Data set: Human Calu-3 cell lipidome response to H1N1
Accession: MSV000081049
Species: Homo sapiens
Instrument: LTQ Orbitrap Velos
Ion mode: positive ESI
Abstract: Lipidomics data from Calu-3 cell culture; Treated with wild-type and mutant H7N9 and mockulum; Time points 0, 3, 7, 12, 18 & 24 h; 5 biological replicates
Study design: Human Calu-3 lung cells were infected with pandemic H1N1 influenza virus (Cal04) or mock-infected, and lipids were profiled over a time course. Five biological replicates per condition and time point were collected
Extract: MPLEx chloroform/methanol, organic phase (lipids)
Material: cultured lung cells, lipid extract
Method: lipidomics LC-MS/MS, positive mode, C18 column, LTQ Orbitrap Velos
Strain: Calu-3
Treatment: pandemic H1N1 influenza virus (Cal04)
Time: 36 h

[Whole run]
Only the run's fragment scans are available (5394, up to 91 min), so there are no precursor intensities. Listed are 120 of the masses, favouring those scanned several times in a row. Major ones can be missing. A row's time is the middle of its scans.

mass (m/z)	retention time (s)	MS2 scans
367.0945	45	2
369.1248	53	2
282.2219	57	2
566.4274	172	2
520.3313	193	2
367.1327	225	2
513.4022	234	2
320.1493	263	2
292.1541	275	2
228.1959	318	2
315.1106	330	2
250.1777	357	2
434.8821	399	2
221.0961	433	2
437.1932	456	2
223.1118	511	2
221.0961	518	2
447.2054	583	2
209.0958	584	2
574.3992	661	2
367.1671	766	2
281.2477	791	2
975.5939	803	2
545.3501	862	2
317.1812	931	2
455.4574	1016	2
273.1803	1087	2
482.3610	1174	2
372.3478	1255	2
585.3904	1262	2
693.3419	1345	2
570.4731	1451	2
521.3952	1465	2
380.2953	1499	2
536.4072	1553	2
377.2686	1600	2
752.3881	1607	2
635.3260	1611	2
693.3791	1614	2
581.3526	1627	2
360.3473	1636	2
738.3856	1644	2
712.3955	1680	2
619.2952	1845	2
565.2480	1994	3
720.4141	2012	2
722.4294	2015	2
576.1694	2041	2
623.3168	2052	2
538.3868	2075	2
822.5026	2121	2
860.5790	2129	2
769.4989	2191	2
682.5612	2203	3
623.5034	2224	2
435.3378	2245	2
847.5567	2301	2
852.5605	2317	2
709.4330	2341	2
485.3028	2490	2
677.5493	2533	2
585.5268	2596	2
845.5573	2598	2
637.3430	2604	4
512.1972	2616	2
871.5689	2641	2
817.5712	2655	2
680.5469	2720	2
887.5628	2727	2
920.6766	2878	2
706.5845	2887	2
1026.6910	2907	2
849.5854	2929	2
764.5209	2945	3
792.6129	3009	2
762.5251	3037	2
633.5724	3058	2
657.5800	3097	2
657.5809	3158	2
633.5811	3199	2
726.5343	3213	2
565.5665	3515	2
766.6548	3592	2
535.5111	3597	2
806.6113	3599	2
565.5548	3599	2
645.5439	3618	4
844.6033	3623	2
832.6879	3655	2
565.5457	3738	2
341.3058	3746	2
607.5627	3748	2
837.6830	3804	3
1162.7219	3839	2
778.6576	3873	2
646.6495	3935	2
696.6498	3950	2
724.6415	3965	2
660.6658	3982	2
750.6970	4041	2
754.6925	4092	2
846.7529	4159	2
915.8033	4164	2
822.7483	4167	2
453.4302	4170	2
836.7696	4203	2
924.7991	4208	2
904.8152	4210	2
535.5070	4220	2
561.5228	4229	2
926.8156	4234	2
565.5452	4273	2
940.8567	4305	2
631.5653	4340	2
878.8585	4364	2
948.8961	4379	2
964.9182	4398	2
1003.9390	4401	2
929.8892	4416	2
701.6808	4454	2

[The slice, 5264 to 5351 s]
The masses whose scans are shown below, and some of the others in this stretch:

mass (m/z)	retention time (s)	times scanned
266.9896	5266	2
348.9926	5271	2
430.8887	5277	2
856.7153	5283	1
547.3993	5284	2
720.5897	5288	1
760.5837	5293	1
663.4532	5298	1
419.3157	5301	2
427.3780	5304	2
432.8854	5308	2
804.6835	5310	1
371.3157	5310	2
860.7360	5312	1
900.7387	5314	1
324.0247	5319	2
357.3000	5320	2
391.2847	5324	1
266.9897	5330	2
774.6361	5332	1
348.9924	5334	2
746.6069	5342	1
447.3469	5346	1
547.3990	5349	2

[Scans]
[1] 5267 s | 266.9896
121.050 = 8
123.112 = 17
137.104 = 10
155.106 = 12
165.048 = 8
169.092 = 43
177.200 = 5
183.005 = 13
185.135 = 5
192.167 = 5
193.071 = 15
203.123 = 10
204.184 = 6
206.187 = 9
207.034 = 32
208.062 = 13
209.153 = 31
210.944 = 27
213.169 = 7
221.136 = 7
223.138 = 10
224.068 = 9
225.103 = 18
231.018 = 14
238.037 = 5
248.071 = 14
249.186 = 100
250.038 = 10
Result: Likely inorganic or metal-containing ion. This scan alone may not settle the call. (p = 0.78)

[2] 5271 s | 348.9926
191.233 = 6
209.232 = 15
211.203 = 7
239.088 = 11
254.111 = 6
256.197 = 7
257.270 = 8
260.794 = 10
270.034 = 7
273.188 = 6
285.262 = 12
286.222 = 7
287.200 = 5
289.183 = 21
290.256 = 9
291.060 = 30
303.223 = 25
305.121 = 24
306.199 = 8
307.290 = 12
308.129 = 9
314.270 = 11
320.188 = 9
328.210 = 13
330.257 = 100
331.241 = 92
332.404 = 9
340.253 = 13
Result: Likely inorganic or metal-containing ion. This scan alone may not settle the call. (p = 0.78)

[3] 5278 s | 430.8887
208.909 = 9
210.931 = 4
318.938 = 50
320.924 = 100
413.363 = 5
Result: Likely inorganic or metal-containing ion. This scan alone may not settle the call. (p = 0.76)

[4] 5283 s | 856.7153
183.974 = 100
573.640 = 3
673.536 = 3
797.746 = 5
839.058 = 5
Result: Ion formula probably C50H99NO7P+. This scan alone may not settle the call. Some main peaks are unassigned, so the spectrum may be mixed.

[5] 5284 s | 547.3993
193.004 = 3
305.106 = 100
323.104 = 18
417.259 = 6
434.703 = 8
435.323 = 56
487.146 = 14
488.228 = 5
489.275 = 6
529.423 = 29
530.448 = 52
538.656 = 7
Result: Composition C33H55O6+; not identified further. This scan alone may not settle the call. Some main peaks are unassigned, so the spectrum may be mixed.

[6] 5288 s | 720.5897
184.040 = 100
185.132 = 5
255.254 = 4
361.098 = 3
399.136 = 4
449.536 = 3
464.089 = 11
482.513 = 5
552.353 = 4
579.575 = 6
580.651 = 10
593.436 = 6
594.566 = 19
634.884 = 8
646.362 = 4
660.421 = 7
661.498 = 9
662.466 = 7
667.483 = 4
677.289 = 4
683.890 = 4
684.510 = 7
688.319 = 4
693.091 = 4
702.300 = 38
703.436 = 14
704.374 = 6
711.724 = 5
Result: Ion formula probably C40H83NO7P+.

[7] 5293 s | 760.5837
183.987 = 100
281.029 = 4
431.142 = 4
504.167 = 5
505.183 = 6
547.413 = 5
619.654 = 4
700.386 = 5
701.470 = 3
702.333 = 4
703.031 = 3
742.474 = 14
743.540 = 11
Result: Ion formula probably C42H83NO8P+.

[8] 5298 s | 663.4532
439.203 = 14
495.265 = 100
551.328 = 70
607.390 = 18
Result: [M+H]+ of C42H63O4P, probably Tris(2,4-di-tert-butylphenyl)phosphate, CC(C)(C)c1ccc(OP(=O)(Oc2ccc(C(C)(C)C)cc2C(C)(C)C)Oc2ccc(C(C)(C)C)cc2C(C)(C)C)c(C(C)(C)C)c1. (p = 0.80).
Peak assignments: m/z 607.390 C38H56O4P+ (C4H8 lost); m/z 551.328 C34H48O4P+; m/z 495.265 C30H40O4P+; m/z 439.203 C26H32O4P+
Chance of each structure for C42H63O4P [M+H]+: Tris(2,4-di-tert-butylphenyl)phosphate, CC(C)(C)c1ccc(OP(=O)(Oc2ccc(C(C)(C)C)cc2C(C)(C)C)Oc2ccc(C(C)(C)C)cc2C(C)(C)C)c(C(C)(C)C)c1 (0.80); tris(3,5-ditert-butylphenyl) phosphate, CC(C)(C)c1cc(OP(=O)(Oc2cc(C(C)(C)C)cc(C(C)(C)C)c2)Oc2cc(C(C)(C)C)cc(C(C)(C)C)c2)cc(C(C)(C)C)c1 (0.04); something else (0.16)

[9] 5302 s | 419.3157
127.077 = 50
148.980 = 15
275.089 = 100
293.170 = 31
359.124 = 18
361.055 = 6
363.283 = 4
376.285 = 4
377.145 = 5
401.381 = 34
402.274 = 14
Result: Ion formula probably C26H43O4+. This scan alone may not settle the call. Some main peaks are unassigned, so the spectrum may be mixed.

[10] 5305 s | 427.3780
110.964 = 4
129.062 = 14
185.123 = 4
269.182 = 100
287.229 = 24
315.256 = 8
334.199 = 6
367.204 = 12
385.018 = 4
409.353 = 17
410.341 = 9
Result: Composition C26H51O4+; not identified further. This scan alone may not settle the call. Some main peaks are unassigned, so the spectrum may be mixed.

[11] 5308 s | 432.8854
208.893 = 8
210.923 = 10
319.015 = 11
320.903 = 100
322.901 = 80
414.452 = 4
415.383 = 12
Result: Likely inorganic or metal-containing ion. (p = 0.80)

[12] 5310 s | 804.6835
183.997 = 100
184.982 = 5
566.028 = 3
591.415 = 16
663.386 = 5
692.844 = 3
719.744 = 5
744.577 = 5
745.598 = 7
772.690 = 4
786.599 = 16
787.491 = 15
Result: Ion formula probably C46H95NO7P+. This scan alone may not settle the call. Some main peaks are unassigned, so the spectrum may be mixed.

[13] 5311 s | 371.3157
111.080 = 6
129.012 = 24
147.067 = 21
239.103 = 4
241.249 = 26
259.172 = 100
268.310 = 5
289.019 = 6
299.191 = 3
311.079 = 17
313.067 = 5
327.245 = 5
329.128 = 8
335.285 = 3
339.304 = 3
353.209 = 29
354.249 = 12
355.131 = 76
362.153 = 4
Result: Composition C22H43O4+; not identified further. This scan alone may not settle the call. Some main peaks are unassigned, so the spectrum may be mixed.

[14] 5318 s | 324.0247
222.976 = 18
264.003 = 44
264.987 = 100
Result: Neutral losses: C2H4O2 to 264.003. Candidate ion formulas, none certain: C8H16KNO8P+ 0.17. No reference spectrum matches.

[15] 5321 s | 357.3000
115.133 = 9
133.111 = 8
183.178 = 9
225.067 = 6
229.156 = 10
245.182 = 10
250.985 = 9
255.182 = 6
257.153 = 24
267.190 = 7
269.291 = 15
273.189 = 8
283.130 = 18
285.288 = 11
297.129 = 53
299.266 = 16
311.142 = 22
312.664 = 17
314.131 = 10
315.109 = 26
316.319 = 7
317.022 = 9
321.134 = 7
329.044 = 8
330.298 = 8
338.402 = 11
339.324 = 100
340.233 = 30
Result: Ion formula probably C21H41O4+. This scan alone may not settle the call.

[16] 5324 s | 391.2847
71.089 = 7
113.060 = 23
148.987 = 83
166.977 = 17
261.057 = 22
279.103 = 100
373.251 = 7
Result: Ion formula probably C24H39O4+. Some main peaks are unassigned, so the spectrum may be mixed.

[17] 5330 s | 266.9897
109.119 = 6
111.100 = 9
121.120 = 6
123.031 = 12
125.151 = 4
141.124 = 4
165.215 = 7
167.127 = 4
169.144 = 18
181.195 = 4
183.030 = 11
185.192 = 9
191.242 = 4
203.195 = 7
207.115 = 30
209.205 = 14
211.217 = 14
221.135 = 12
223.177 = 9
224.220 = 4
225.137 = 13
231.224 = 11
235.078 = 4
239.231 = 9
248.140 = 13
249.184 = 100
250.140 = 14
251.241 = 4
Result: Likely inorganic or metal-containing ion. This scan alone may not settle the call. (p = 0.78)

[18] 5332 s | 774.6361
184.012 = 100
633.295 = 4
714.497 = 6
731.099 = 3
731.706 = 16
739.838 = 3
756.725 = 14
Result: Ion formula probably C44H89NO7P+. This scan alone may not settle the call. (p = 0.72)

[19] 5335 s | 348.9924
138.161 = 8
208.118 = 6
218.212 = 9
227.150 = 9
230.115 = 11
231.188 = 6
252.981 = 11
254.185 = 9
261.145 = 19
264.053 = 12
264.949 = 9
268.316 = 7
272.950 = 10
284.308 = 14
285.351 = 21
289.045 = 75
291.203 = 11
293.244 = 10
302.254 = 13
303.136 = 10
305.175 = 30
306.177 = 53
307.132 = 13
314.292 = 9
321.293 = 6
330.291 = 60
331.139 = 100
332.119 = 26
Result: Likely inorganic or metal-containing ion. This scan alone may not settle the call. (p = 0.78)

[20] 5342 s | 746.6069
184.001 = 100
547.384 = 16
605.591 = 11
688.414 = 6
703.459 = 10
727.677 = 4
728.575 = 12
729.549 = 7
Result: Tentatively the lipid PE O-37:1 (C42H84NO7P, [M+H]+). (p = 0.58).
Peak assignments: m/z 184.001 C3H7NO6P+

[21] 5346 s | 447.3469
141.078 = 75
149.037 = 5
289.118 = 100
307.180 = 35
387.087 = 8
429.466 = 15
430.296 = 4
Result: Ion formula probably C28H47O4+. This scan alone may not settle the call. Some main peaks are unassigned, so the spectrum may be mixed.

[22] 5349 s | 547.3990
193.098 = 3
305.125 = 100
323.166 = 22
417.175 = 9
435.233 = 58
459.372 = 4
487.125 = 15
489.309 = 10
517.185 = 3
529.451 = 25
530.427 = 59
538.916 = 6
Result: Composition C33H55O6+; not identified further. This scan alone may not settle the call. Some main peaks are unassigned, so the spectrum may be mixed.

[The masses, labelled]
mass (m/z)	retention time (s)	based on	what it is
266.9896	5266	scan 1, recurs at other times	probably an inorganic or metal-containing ion (perhaps background, or a peak's tail)
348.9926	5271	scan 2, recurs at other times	probably an inorganic or metal-containing ion (perhaps background, or a peak's tail)
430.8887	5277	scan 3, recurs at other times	probably an inorganic or metal-containing ion (perhaps background, or a peak's tail)
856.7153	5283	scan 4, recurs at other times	tentatively C50H99NO7P+ (the spectrum may be mixed) (perhaps background, or a peak's tail)
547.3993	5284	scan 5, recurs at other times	probably C33H55O6+ (the spectrum may be mixed) (perhaps background, or a peak's tail)
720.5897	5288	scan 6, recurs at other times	tentatively C40H83NO7P+ (perhaps background, or a peak's tail)
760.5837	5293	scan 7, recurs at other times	tentatively C42H83NO8P+ (perhaps background, or a peak's tail)
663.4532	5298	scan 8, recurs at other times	likely Tris(2,4-di-tert-butylphenyl)phosphate, C42H63O4P [M+H]+, usually a lab contaminant (perhaps background, or a peak's tail)
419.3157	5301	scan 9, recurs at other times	tentatively C26H43O4+ (the spectrum may be mixed) (perhaps background, or a peak's tail)
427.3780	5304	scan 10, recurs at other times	probably C26H51O4+ (the spectrum may be mixed) (perhaps background, or a peak's tail)
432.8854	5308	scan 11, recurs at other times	probably an inorganic or metal-containing ion (perhaps background, or a peak's tail)
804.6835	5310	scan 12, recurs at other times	tentatively C46H95NO7P+ (the spectrum may be mixed) (perhaps background, or a peak's tail)
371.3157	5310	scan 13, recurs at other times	probably C22H43O4+ (the spectrum may be mixed) (perhaps background, or a peak's tail)
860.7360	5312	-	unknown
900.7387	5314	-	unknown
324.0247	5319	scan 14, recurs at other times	unknown (perhaps background, or a peak's tail)
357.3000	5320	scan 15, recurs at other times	tentatively C21H41O4+ (perhaps background, or a peak's tail)
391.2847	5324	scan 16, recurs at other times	tentatively C24H39O4+ (the spectrum may be mixed) (perhaps background, or a peak's tail)
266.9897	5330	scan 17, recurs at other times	probably an inorganic or metal-containing ion (perhaps background, or a peak's tail)
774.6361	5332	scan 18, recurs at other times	tentatively C44H89NO7P+ (perhaps background, or a peak's tail)
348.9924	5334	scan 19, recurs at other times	probably an inorganic or metal-containing ion (perhaps background, or a peak's tail)
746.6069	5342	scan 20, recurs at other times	tentatively PE O-37:1, C42H84NO7P [M+H]+ (perhaps background, or a peak's tail)
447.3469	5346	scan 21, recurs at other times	tentatively C28H47O4+ (the spectrum may be mixed) (perhaps background, or a peak's tail)
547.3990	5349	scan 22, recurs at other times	probably C33H55O6+ (the spectrum may be mixed) (perhaps background, or a peak's tail)